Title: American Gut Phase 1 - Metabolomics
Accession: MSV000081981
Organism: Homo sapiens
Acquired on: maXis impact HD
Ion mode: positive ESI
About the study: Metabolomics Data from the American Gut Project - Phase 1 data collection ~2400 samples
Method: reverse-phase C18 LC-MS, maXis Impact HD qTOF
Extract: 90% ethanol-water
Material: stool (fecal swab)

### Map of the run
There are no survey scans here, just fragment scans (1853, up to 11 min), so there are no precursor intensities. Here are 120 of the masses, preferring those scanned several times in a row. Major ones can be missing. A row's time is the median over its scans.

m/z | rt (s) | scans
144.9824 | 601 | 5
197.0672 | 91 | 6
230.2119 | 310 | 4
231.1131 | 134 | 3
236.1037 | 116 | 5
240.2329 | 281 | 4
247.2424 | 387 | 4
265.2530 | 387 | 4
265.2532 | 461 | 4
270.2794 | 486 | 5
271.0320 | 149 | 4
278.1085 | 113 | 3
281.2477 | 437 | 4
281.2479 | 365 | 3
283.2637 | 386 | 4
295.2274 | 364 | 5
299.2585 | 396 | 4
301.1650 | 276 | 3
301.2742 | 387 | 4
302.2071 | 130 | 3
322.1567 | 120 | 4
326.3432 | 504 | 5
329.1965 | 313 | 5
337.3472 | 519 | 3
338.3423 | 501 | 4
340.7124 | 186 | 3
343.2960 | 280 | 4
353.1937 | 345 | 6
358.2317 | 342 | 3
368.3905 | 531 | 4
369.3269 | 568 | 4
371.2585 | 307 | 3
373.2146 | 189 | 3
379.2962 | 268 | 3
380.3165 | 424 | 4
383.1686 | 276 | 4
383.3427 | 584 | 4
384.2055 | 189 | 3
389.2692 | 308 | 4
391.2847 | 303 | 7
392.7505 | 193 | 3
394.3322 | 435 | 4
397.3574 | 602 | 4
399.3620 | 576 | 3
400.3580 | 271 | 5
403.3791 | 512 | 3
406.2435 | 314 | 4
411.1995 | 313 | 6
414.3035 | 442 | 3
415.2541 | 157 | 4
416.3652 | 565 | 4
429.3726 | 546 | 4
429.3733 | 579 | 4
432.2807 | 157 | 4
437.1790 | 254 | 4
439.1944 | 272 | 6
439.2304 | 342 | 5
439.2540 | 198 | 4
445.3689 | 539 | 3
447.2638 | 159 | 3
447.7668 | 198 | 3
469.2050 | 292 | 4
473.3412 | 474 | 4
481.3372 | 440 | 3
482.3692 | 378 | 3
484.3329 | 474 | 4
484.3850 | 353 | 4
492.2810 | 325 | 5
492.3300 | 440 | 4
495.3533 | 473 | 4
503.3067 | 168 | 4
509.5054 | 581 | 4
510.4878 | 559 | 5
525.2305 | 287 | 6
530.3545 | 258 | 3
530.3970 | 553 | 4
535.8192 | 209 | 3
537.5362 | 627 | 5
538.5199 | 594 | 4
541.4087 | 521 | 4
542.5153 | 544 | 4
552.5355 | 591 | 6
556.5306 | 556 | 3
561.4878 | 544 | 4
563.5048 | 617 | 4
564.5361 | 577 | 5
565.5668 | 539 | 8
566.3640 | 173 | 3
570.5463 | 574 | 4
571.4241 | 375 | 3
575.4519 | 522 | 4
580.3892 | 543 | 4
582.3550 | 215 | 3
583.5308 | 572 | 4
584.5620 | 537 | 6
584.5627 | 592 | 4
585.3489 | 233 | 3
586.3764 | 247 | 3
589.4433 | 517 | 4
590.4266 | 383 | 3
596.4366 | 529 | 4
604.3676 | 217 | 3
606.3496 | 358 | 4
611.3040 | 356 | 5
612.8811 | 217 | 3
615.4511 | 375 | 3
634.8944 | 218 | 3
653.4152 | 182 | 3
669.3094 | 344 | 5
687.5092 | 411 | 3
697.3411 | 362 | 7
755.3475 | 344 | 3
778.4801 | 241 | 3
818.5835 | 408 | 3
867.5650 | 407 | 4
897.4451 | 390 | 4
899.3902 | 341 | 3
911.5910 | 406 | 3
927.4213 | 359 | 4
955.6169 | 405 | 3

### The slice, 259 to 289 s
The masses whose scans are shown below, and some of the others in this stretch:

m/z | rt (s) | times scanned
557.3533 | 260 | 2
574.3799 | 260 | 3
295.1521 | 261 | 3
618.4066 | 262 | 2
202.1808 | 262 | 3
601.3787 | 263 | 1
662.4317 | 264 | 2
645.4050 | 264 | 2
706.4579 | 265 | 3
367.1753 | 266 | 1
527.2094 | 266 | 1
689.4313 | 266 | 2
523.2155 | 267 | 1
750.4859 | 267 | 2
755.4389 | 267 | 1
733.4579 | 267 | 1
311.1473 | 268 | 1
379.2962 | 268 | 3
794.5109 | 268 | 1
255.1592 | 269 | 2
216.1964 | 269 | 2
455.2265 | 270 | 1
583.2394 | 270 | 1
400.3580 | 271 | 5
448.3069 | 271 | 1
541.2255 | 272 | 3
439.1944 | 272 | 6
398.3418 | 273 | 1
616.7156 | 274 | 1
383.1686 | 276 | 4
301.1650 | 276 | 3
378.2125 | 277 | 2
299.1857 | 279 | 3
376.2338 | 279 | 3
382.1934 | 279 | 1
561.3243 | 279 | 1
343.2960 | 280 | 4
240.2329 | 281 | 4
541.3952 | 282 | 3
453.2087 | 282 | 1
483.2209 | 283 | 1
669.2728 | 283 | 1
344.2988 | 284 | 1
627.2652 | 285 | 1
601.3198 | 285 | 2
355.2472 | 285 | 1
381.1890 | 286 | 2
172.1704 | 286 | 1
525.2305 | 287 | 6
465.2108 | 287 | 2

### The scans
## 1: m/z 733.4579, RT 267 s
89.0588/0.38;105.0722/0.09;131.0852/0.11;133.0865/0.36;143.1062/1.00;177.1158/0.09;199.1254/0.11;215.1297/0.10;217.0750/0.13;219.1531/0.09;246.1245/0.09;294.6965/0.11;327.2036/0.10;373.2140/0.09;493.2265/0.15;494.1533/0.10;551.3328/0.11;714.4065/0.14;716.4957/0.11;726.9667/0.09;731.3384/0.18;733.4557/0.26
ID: Low-mass fragments fit 143.1062 C8H15O2+, 131.0852 C10H11+.

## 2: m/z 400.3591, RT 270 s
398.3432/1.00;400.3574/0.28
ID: The ion is C27H46NO+. A better scan would help confirm this.

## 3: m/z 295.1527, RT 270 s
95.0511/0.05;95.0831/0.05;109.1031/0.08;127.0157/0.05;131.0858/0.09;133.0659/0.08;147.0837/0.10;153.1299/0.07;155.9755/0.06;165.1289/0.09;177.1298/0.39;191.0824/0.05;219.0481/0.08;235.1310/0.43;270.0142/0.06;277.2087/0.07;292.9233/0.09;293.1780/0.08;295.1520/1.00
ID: Best ion formula, uncertain: C14H24NaO5+. A better scan would help confirm this.

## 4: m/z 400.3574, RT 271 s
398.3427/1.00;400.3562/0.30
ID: The ion is C27H46NO+. A better scan would help confirm this.

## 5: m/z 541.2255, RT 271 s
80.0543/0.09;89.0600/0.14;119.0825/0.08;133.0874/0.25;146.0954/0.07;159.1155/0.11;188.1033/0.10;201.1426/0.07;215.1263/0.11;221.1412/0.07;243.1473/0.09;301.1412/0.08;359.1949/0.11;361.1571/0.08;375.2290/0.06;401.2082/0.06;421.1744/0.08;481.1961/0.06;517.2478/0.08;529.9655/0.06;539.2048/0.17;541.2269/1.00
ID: Best ion formula, uncertain: C24H38NaO12+. Another ion of the same compound would help confirm this.

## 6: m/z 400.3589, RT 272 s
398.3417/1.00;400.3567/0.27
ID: The ion is C27H46NO+. A better scan would help confirm this.

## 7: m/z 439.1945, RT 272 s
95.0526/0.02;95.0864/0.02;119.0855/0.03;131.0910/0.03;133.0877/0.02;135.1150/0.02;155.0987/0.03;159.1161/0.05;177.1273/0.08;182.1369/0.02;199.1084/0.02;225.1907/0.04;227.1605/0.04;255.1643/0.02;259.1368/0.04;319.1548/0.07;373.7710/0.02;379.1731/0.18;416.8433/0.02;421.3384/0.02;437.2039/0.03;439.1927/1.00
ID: Best ion formula, uncertain: C20H32NaO9+.
Annotated peaks:
- m/z 439.1927 C20H32NaO9+ precursor
- m/z 379.1731 C18H28NaO7+ loss of C2H4O2
- m/z 319.1548 C18H23O5+
- m/z 177.1273 C12H17O+
- m/z 159.1161 C12H15+
- m/z 119.0855 C9H11+
- m/z 95.0864 C7H11+

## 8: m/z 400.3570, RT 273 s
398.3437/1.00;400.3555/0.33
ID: The ion is C27H46NO+. A better scan would help confirm this.

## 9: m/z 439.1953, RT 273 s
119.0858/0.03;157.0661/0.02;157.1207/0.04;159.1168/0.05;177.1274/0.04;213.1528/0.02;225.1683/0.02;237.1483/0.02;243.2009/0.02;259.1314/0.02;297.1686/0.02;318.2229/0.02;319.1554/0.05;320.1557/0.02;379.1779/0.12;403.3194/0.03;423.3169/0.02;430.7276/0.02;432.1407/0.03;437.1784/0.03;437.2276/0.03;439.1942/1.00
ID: The ion is C20H32NaO9+. A better scan would help confirm this.

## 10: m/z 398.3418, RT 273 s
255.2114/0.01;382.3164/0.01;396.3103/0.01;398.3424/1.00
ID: Best ion formula, uncertain: C27H44NO+.

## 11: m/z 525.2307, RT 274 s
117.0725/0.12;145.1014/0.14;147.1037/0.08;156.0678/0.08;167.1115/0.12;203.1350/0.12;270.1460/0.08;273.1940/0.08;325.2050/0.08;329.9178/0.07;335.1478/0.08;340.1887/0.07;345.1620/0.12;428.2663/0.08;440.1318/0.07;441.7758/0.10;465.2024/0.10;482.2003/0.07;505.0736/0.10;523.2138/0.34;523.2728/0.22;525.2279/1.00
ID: Best ion formula, uncertain: C24H38NaO11+. A better scan would help confirm this.

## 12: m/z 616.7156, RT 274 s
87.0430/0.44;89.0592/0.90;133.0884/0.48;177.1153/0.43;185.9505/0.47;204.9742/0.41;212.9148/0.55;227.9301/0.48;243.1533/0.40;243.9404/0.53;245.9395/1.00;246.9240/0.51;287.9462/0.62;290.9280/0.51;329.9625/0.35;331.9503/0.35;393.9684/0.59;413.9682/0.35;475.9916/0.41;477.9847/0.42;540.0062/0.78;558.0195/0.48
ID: Reads as inorganic or metal-containing ion.

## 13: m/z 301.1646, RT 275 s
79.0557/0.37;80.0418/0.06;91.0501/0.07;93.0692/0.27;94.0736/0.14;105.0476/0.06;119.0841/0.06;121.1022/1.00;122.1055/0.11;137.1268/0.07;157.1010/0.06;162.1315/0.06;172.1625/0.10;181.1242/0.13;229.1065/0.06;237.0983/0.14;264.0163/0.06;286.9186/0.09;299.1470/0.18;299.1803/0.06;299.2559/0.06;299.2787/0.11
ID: Best ion formula, uncertain: C15H25O6+.

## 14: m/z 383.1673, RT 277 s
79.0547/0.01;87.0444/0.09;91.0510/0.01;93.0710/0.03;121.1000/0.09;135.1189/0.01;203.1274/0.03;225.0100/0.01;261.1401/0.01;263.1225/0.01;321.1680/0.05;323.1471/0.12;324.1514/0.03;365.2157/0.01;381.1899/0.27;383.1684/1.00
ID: Best ion formula, uncertain: C17H28NaO8+. A better scan would help confirm this.

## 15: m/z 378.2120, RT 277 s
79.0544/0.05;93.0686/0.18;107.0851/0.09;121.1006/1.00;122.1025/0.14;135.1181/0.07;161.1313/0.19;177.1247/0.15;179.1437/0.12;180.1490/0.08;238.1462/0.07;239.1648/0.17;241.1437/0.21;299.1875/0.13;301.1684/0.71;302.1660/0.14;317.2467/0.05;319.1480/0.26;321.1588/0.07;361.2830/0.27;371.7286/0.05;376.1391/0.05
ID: The ion is C17H32NO8+. A better scan would help confirm this.

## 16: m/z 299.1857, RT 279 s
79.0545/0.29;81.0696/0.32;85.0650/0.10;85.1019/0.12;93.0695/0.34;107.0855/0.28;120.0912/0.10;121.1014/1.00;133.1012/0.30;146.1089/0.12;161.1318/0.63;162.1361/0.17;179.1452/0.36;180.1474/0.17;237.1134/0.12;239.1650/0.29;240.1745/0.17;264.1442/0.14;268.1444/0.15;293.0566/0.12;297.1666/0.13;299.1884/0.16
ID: Best ion formula, uncertain: C16H27O5+.
Annotated peaks:
- m/z 299.1884 C16H27O5+ precursor
- m/z 239.1650 C14H23O3+ loss of C2H4O2
- m/z 161.1318 C12H17+
- m/z 146.1089 C11H14+•
- m/z 121.1014 C9H13+
- m/z 107.0855 C8H11+
- m/z 93.0695 C7H9+
- m/z 85.1019 C6H13+
- m/z 85.0650 C5H9O+
- m/z 81.0696 C6H9+
- m/z 79.0545 C6H7+

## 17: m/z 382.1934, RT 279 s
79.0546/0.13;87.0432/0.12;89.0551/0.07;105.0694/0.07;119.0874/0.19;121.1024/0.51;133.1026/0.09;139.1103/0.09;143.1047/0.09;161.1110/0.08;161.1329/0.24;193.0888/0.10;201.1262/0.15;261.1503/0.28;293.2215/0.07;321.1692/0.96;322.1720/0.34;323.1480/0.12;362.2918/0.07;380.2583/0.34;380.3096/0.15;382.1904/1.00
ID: Low-mass fragments fit 161.1329 C12H17+, 79.0546 C6H7+.

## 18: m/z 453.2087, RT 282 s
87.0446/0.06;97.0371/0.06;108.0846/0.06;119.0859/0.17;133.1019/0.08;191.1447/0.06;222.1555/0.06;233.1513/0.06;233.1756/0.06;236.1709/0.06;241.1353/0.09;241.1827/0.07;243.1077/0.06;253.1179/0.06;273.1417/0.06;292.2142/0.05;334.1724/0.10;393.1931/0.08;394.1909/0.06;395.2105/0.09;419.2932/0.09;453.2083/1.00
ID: Best ion formula, uncertain: C21H34NaO9+. A better scan would help confirm this.

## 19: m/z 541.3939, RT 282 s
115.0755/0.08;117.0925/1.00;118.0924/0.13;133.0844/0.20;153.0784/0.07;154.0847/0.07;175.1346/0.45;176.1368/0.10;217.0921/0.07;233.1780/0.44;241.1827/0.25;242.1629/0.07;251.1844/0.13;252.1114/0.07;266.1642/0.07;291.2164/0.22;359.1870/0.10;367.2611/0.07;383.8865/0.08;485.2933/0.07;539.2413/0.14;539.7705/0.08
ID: Best ion formula, uncertain: C27H57O10+. Some main peaks are unassigned, so the spectrum may be mixed.

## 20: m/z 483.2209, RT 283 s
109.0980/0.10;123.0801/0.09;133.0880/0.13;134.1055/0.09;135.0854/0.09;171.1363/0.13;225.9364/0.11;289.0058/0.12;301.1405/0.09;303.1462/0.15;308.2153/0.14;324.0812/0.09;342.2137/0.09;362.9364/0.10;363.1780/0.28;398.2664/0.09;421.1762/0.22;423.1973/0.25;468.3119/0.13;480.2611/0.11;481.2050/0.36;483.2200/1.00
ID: Best ion formula, uncertain: C22H36NaO10+. Another ion of the same compound would help confirm this.

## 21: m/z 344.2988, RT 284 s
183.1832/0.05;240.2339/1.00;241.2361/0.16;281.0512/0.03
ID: The ion is C19H39N2O3+. The selected precursor is its M+1 isotope peak.

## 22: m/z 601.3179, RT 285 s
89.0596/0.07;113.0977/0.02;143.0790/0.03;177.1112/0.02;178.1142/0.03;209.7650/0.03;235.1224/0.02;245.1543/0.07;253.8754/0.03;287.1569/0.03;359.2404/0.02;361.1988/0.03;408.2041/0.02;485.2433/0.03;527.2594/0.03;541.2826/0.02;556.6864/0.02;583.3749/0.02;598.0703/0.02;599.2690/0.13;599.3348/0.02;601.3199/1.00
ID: Low-mass fragments fit 89.0596 C4H9O2+.

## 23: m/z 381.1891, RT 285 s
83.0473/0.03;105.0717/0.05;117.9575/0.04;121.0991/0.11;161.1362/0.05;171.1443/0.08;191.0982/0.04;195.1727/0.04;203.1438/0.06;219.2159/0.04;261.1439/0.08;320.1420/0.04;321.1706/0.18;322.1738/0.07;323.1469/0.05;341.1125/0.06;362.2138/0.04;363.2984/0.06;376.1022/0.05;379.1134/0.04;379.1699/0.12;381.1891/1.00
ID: Best ion formula, uncertain: C18H30NaO7+.

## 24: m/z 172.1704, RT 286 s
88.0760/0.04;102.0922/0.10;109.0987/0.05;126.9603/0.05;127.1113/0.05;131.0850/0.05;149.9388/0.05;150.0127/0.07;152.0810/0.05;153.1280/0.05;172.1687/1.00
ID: Best ion formula, uncertain: C10H22NO+. A better scan would help confirm this.

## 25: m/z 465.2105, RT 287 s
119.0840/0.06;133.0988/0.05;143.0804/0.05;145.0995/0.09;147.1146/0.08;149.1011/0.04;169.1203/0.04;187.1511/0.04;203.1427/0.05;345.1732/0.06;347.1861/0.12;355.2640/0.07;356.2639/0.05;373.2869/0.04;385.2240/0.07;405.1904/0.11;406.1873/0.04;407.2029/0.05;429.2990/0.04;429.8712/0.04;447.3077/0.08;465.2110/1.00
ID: Best ion formula, uncertain: C22H34NaO9+. A better scan would help confirm this.

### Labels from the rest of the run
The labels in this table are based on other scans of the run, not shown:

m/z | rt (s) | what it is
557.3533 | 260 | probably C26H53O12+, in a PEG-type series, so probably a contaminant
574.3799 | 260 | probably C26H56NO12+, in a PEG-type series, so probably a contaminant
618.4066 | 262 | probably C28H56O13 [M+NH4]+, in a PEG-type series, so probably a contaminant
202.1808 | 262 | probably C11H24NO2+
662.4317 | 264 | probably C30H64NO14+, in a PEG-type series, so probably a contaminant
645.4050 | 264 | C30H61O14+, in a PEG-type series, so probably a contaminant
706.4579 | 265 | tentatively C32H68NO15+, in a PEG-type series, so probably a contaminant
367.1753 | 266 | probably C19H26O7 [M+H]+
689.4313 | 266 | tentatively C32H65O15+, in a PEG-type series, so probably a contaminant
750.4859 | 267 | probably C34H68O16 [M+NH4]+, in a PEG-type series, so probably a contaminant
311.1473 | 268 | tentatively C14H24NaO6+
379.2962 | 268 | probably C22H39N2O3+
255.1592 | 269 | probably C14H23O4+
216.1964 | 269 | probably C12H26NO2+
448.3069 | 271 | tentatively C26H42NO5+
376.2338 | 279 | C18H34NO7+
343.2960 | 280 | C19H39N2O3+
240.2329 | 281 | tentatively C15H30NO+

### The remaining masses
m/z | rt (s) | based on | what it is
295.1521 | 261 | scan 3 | tentatively C14H24NaO5+
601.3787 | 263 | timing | probably [M+H]+ of the molecule that gives 618.4066 (C28H56O13), in a PEG-type series, so probably a contaminant
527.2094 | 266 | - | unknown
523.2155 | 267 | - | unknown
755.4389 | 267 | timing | probably [M+Na]+ of the molecule that gives 750.4859 (C34H68O16), in a PEG-type series, so probably a contaminant
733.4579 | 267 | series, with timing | probably [M+H]+ of the molecule that gives 750.4859 (C34H68O16), in a PEG-type series, so probably a contaminant
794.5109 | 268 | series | likely a PEG-type polymer or detergent, in a series with steps of C2H4O
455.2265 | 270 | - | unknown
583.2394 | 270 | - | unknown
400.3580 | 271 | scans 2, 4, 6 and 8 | probably C27H46NO+
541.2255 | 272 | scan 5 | tentatively C24H38NaO12+
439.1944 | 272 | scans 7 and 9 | tentatively C20H32NaO9+
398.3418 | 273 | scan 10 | tentatively C27H44NO+
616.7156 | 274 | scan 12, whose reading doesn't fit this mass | unknown
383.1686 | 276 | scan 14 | tentatively C17H28NaO8+
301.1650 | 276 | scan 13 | tentatively C15H25O6+
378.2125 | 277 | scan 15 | probably C17H32NO8+
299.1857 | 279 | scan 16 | tentatively C16H27O5+
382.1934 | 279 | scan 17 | unknown
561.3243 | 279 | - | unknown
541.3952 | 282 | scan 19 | tentatively C27H57O10+ (the spectrum may be mixed)
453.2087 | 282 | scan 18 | tentatively C21H34NaO9+
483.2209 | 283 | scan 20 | tentatively C22H36NaO10+
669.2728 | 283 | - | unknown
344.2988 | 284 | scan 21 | perhaps an isotope peak of C19H39N2O3+
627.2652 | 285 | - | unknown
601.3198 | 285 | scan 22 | unknown
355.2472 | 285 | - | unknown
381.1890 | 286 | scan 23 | tentatively C18H30NaO7+
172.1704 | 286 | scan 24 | tentatively C10H22NO+
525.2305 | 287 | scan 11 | tentatively C24H38NaO11+
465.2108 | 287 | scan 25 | tentatively C22H34NaO9+

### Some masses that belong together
- At 262 s, 2 masses probably come from one molecule, C28H56O13, in a PEG-type series, so probably a contaminant: 618.4066 [M+NH4]+ and 601.3787 [M+H]+.
- At 267 s, 3 masses probably come from one molecule, C34H68O16, in a PEG-type series, so probably a contaminant: 750.4859 [M+NH4]+, 733.4579 [M+H]+ and 755.4389 [M+Na]+.